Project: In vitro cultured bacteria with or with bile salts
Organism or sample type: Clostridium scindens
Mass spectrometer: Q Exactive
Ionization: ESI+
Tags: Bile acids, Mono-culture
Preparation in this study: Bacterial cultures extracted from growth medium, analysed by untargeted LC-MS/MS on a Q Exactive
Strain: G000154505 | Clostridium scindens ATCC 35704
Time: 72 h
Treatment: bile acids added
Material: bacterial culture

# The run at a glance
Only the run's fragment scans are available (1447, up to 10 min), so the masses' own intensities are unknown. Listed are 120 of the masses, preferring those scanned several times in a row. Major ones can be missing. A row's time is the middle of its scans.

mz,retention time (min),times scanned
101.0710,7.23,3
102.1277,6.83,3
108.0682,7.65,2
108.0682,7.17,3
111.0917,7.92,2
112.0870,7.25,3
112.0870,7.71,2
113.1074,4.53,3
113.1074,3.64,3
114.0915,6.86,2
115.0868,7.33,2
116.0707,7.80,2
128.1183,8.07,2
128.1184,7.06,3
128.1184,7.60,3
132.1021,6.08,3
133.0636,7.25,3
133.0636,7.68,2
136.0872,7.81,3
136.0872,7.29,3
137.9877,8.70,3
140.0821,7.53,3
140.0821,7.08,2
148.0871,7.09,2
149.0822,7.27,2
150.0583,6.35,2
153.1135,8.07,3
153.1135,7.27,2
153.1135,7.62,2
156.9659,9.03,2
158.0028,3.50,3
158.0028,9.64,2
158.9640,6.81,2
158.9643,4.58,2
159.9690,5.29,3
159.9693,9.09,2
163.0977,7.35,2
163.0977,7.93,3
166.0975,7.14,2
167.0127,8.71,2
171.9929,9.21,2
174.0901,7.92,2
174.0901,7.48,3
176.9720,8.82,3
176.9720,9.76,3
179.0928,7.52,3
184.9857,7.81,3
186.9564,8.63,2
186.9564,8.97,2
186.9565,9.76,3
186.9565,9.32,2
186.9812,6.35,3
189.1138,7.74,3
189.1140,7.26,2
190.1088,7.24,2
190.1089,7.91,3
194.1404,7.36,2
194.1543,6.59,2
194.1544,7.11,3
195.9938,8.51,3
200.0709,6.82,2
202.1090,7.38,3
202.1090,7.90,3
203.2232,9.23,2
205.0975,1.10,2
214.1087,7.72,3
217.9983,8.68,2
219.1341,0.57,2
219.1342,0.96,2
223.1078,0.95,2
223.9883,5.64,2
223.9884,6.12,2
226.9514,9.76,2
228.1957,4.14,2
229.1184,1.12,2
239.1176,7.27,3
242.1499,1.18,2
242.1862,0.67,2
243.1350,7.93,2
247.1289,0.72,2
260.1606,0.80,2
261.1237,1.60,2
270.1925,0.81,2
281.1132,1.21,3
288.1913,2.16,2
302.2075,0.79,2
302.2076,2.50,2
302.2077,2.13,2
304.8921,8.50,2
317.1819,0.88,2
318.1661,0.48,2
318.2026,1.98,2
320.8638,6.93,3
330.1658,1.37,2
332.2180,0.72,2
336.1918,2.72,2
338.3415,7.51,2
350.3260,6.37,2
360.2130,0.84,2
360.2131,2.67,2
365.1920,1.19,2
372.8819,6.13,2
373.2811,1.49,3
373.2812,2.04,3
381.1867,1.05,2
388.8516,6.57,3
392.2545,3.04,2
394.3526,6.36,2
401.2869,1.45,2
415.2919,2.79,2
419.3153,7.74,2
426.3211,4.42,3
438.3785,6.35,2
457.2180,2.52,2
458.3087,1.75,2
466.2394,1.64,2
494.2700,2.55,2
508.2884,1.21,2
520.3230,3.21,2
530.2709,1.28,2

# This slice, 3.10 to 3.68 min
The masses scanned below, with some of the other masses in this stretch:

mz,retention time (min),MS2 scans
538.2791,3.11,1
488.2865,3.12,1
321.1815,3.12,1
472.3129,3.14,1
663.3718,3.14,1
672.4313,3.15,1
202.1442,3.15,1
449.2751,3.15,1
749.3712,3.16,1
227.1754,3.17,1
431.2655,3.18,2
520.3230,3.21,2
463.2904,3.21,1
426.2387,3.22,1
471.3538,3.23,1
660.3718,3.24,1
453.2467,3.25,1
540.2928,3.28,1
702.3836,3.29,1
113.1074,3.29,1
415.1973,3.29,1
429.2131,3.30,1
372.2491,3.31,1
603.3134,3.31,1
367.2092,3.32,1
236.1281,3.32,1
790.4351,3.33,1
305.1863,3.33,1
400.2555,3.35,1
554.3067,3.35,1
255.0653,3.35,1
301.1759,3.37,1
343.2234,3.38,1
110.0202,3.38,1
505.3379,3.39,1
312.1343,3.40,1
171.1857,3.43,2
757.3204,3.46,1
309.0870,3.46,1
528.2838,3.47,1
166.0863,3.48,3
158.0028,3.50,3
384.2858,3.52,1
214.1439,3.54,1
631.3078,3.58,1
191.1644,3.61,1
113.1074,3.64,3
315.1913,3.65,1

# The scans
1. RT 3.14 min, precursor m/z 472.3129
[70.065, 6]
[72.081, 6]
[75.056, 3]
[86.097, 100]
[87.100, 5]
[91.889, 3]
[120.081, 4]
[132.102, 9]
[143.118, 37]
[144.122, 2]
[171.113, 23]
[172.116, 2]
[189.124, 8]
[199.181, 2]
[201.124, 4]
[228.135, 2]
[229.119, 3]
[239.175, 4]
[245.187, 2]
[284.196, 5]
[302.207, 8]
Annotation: Likely formula C22H41N5O6 ([M+H]+, ion C22H42N5O6+).
Peaks:
70.065 = C4H8N+
72.081 = C4H10N+
86.097 = C5H12N+
120.081 = C8H10N+
132.102 = C6H14NO2+
143.118 = C7H15N2O+
171.113 = C8H15N2O2+
189.124 = C8H17N2O3+
201.124 = C9H17N2O3+
284.196 = C14H26N3O3+
302.207 = C14H28N3O4+
Possible structures for C22H41N5O6 [M+H]+ (probability):
CC(C)CC(NC(=O)CNC(=O)C(CC(C)C)NC(=O)C(CC(C)C)NC(=O)CN)C(=O)O (in silico), p=0.11
not listed, p=0.89

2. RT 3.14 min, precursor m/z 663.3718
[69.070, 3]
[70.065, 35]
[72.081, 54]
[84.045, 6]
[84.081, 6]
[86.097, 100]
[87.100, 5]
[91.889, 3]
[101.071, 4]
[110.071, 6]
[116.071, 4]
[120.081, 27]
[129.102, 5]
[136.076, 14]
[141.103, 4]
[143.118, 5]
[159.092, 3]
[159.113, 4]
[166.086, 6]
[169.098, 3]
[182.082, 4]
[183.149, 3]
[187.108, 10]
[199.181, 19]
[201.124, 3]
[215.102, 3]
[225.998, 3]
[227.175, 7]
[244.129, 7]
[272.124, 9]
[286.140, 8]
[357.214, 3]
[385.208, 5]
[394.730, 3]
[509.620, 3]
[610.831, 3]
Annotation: Likely formula C32H50N6O9 ([M+H]+, ion C32H51N6O9+).
Peaks:
70.065 = C4H8N+
72.081 = C4H10N+
84.045 = C4H6NO+
84.081 = C5H10N+
86.097 = C5H12N+
101.071 = C4H9N2O+
110.071 = C5H8N3+
120.081 = C8H10N+
129.102 = C6H13N2O+
136.076 = C8H10NO+
143.118 = C7H15N2O+
159.113 = C7H15N2O2+
166.086 = C9H12NO2+
182.082 = C9H12NO3+
187.108 = C8H15N2O3+
199.181 = C11H23N2O+
227.175 = C12H23N2O2+
244.129 = C10H18N3O4+
272.124 = C11H18N3O5+
286.140 = C12H20N3O5+
385.208 = C17H29N4O6+

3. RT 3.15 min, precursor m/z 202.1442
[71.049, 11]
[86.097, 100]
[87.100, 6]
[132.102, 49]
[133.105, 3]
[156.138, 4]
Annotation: Likely formula C10H19NO3 ([M+H]+, ion C10H20NO3+). Likely class: Carboxylic acids and derivatives.
Peaks:
71.049 = C4H7O+
86.097 = C5H12N+
132.102 = C6H14NO2+
156.138 = C9H18NO+

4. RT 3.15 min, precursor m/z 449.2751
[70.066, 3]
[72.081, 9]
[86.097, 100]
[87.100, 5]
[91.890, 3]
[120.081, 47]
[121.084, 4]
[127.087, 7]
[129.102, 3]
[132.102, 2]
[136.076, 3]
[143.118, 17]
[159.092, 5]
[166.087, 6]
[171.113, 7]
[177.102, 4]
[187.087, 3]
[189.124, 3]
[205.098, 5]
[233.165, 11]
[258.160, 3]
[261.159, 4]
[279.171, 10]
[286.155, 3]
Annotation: Likely formula C23H36N4O5 ([M+H]+, ion C23H37N4O5+). Likely class: Polypeptides.
Peaks:
72.081 = C4H10N+
86.097 = C5H12N+
120.081 = C8H10N+
127.087 = C6H11N2O+
143.118 = C7H15N2O+
159.092 = C10H11N2+
166.087 = C9H12NO2+
171.113 = C8H15N2O2+
177.102 = C10H13N2O+
205.098 = C11H13N2O2+
233.165 = C14H21N2O+
261.159 = C15H21N2O2+
279.171 = C15H23N2O3+

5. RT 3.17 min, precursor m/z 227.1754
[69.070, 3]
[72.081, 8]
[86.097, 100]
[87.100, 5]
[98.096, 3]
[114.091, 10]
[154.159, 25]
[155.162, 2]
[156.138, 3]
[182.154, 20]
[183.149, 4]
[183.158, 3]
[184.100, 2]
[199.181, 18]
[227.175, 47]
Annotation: Ion formula C12H23N2O2+; adduct and structure open. Likely class: Carboxylic acids and derivatives.
Peaks:
72.081 = C4H10N+
86.097 = C5H12N+
114.091 = C6H12NO+
154.159 = C10H20N+
182.154 = C11H20NO+
199.181 = C11H23N2O+
227.175 = C12H23N2O2+ (precursor)

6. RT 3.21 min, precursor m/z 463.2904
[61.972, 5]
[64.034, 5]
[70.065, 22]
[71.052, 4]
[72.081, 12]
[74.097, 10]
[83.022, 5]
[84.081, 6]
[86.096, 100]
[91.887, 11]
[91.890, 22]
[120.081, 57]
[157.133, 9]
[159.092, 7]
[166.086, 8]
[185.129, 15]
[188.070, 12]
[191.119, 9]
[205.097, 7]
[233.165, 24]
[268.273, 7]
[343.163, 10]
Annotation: Likely formula C24H38N4O5 ([M+H]+, ion C24H39N4O5+). Likely class: Polypeptides.
Peaks:
70.065 = C4H8N+
72.081 = C4H10N+
74.097 = C4H12N+
84.081 = C5H10N+
86.096 = C5H12N+
120.081 = C8H10N+
157.133 = C8H17N2O+
159.092 = C10H11N2+
166.086 = C9H12NO2+
185.129 = C9H17N2O2+
188.070 = C11H10NO2+
191.119 = C11H15N2O+
205.097 = C11H13N2O2+
233.165 = C14H21N2O+

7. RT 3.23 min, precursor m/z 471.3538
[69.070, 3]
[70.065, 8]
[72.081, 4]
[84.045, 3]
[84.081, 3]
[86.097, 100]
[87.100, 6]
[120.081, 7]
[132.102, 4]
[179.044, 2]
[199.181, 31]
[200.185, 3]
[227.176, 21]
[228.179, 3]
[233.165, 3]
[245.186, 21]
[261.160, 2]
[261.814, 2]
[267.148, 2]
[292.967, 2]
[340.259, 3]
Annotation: Ion formula C24H47N4O5+; adduct and structure open.
Peaks:
70.065 = C4H8N+
86.097 = C5H12N+
120.081 = C8H10N+
199.181 = C11H23N2O+
227.176 = C12H23N2O2+
245.186 = C12H25N2O3+

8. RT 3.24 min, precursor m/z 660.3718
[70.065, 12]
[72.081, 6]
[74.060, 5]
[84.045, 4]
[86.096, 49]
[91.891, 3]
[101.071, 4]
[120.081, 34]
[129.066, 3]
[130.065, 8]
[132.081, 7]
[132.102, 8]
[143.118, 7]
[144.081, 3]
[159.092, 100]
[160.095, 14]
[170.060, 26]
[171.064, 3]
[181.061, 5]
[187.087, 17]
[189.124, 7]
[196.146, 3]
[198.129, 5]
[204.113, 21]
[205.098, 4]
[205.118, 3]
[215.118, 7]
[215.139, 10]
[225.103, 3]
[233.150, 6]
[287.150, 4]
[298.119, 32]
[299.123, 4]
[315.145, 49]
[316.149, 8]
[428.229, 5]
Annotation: Likely formula C32H49N7O8 ([M+H]+, ion C32H50N7O8+).
Peaks:
70.065 = C4H8N+
72.081 = C4H10N+
74.060 = C3H8NO+
84.045 = C4H6NO+
86.096 = C5H12N+
120.081 = C8H10N+
130.065 = C9H8N+
132.081 = C9H10N+
132.102 = C6H14NO2+
143.118 = C7H15N2O+
159.092 = C10H11N2+
170.060 = C11H8NO+
181.061 = C8H9N2O3+
187.087 = C11H11N2O+
189.124 = C8H17N2O3+
198.129 = C14H16N+
204.113 = C11H14N3O+
205.098 = C11H13N2O2+
215.118 = C13H15N2O+
215.139 = C10H19N2O3+
233.150 = C10H21N2O4+
298.119 = C16H16N3O3+

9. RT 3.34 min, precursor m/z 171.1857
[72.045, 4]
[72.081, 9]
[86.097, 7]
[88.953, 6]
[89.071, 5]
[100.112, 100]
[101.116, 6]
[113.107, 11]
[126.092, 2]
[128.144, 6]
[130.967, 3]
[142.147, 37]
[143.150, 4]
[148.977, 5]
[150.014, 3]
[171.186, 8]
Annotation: Likely formula C10H22N2 ([M+H]+, ion C10H23N2+).
Peaks:
72.081 = C4H10N+
86.097 = C5H12N+
100.112 = C6H14N+
113.107 = C6H13N2+
128.144 = C8H18N+
171.186 = C10H23N2+ (precursor)
Possible structures for C10H22N2 [M+H]+ (probability):
N,N,N',N'-tetraethylethene-1,2-diamine, CCN(C=CN(CC)CC)CC, p=0.17
not listed, p=0.83

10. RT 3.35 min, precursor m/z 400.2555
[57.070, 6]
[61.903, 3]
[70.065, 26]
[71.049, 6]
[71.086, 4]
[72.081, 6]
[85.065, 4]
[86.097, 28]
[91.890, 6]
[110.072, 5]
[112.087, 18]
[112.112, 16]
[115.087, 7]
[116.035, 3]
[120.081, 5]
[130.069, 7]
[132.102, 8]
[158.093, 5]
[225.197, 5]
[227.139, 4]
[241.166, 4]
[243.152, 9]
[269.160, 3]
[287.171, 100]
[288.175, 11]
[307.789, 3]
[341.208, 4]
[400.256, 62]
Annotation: Best ion formula, uncertain: C18H34N5O5+. Likely class: Carboxylic acids and derivatives.
Peaks:
57.070 = C4H9+
70.065 = C4H8N+
71.049 = C4H7O+
71.086 = C5H11+
72.081 = C4H10N+
85.065 = C5H9O+
86.097 = C5H12N+
110.072 = C5H8N3+
112.087 = C5H10N3+
112.112 = C7H14N+
115.087 = C5H11N2O+
120.081 = C8H10N+
132.102 = C6H14NO2+
158.093 = C6H12N3O2+
225.197 = C13H25N2O+
227.139 = C11H19N2O3+
287.171 = C12H23N4O4+
341.208 = C17H29N2O5+
400.256 = C18H34N5O5+ (precursor)

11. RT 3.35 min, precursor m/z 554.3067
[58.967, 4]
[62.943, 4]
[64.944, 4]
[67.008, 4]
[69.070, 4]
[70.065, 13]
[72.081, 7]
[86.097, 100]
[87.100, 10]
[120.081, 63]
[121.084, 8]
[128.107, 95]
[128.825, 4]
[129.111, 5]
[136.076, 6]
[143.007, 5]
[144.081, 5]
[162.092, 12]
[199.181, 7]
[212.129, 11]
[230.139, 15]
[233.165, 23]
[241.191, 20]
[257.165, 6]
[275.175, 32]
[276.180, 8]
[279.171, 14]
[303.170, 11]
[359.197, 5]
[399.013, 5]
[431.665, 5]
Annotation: Fragments with one fitting formula: 136.076 C8H10NO+, 128.107 C7H14NO+, 120.081 C8H10N+, 86.097 C5H12N+, 72.081 C4H10N+, 70.065 C4H8N+. Formula candidates: C27H44N3O9+, score 0.17.

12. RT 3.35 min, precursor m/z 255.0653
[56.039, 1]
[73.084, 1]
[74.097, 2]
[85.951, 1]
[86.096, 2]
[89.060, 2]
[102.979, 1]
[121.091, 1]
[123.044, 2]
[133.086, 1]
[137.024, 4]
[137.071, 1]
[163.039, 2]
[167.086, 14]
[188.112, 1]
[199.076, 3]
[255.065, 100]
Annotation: Fragments with one fitting formula: 137.071 C7H9N2O+, 133.086 C6H13O3+, 123.044 C7H7O2+, 89.060 C4H9O2+, 86.096 C5H12N+, 74.097 C4H12N+.

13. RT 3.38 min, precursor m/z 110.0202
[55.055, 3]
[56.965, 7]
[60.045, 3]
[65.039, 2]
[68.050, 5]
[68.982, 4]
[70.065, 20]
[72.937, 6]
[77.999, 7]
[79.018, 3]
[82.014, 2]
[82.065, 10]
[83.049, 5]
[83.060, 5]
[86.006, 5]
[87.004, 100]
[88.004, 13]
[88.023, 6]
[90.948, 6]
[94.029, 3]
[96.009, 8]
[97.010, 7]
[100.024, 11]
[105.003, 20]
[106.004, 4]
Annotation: Likely inorganic or metal-containing ion.

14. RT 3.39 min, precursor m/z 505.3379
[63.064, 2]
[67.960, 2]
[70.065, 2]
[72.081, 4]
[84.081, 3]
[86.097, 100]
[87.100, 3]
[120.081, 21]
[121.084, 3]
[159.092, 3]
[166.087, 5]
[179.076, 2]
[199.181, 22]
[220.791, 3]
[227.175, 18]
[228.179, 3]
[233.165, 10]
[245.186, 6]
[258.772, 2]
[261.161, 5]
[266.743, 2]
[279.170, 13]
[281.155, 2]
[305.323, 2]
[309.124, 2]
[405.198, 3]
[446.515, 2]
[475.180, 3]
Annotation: Likely formula C27H44N4O5 ([M+H]+, ion C27H45N4O5+). Likely class: Polypeptides.
Peaks:
86.097 = C5H12N+
120.081 = C8H10N+
166.087 = C9H12NO2+
199.181 = C11H23N2O+
227.175 = C12H23N2O2+
233.165 = C14H21N2O+
245.186 = C12H25N2O3+
279.170 = C15H23N2O3+
Possible structures for C27H44N4O5 [M+H]+ (probability):
CC(C)CC(N)C(=O)NC(CC(C)C)C(=O)NC(Cc1ccccc1)C(=O)NC(CC(C)C)C(=O)O, p=0.14
not listed, p=0.86

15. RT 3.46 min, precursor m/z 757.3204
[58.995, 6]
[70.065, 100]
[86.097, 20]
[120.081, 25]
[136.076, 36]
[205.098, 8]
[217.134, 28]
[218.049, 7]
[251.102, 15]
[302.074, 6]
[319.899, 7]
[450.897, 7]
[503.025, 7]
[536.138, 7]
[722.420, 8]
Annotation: Fragments with one fitting formula: 136.076 C8H10NO+, 120.081 C8H10N+, 86.097 C5H12N+, 70.065 C4H8N+.

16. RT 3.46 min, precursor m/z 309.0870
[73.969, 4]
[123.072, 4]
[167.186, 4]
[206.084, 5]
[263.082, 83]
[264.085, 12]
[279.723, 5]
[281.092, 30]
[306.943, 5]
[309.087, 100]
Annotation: [M+H]+ of C17H12N2O4, probably Flazin, O=C(O)c1cc2c([nH]c3ccccc32)c(-c2ccc(CO)o2)n1.
Peaks:
263.082 = C16H11N2O2+
281.092 = C16H13N2O3+
309.087 = C17H13N2O4+ (precursor)
Possible structures for C17H12N2O4 [M+H]+ (probability):
Flazin, O=C(O)c1cc2c([nH]c3ccccc32)c(-c2ccc(CO)o2)n1, p=0.73
not listed, p=0.27

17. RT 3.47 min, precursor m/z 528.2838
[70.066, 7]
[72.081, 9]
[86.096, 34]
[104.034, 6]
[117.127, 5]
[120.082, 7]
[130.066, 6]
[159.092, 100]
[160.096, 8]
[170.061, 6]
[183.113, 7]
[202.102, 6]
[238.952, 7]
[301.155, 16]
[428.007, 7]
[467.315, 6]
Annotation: Fragments with one fitting formula: 159.092 C10H11N2+, 130.066 C9H8N+, 120.082 C8H10N+, 117.127 C7H17O+, 104.034 C3H6NO3+, 86.096 C5H12N+, 72.081 C4H10N+, 70.066 C4H8N+.

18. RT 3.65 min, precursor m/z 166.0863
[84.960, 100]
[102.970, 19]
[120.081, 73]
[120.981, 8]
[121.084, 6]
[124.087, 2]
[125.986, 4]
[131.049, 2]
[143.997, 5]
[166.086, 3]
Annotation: Ion formula C9H12NO2+; adduct and structure open. Some main peaks are unassigned, so the spectrum may be mixed.

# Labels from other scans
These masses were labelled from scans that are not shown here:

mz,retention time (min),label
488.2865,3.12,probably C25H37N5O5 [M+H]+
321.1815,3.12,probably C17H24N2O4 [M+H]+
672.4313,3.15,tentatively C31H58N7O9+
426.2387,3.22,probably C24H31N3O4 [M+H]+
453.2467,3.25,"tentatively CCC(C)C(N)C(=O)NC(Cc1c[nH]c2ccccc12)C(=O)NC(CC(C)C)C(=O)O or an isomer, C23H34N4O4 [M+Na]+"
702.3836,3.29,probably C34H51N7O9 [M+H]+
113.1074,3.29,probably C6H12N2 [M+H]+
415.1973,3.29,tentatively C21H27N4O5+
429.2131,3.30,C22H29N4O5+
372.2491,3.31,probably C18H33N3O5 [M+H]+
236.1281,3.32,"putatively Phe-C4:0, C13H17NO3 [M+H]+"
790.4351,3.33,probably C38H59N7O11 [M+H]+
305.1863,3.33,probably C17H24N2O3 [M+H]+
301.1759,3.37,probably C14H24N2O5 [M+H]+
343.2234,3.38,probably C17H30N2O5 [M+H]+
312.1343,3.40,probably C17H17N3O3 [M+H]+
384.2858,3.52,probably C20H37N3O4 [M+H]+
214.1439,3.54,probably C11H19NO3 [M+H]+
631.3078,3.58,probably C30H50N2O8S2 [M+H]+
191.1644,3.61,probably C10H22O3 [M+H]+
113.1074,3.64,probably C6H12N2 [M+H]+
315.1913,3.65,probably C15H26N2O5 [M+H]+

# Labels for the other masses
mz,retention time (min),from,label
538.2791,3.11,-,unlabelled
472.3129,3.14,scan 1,probably C22H41N5O6 [M+H]+
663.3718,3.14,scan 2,probably C32H50N6O9 [M+H]+
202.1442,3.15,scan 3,probably C10H19NO3 [M+H]+
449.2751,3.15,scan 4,probably C23H36N4O5 [M+H]+
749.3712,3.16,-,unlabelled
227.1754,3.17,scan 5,C12H23N2O2+
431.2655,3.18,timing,probably [M+H]+ of the molecule that gives 453.2467 (C23H34N4O4)
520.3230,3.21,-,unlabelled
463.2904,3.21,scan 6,probably C24H38N4O5 [M+H]+
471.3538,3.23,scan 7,C24H47N4O5+
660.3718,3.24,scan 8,probably C32H49N7O8 [M+H]+
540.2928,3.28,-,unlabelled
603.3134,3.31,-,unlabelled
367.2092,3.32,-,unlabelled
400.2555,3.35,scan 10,tentatively C18H34N5O5+
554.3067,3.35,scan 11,unlabelled
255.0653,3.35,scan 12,unlabelled
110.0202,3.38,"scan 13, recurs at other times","probably an inorganic or metal-containing ion (perhaps background, or a peak's tail)"
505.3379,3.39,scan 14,probably C27H44N4O5 [M+H]+
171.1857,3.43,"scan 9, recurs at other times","probably C10H22N2 [M+H]+ (perhaps background, or a peak's tail)"
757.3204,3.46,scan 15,unlabelled
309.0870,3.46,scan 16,"likely Flazin, C17H12N2O4 [M+H]+"
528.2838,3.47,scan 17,unlabelled
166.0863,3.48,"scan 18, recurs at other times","probably C9H12NO2+ (the spectrum may be mixed) (perhaps background, or a peak's tail)"
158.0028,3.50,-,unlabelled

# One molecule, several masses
- At 3.25 min, 2 masses probably come from one molecule, tentatively CCC(C)C(N)C(=O)NC(Cc1c[nH]c2ccccc12)C(=O)NC(CC(C)C)C(=O)O or an isomer (C23H34N4O4): 453.2467 [M+Na]+ and 431.2655 [M+H]+.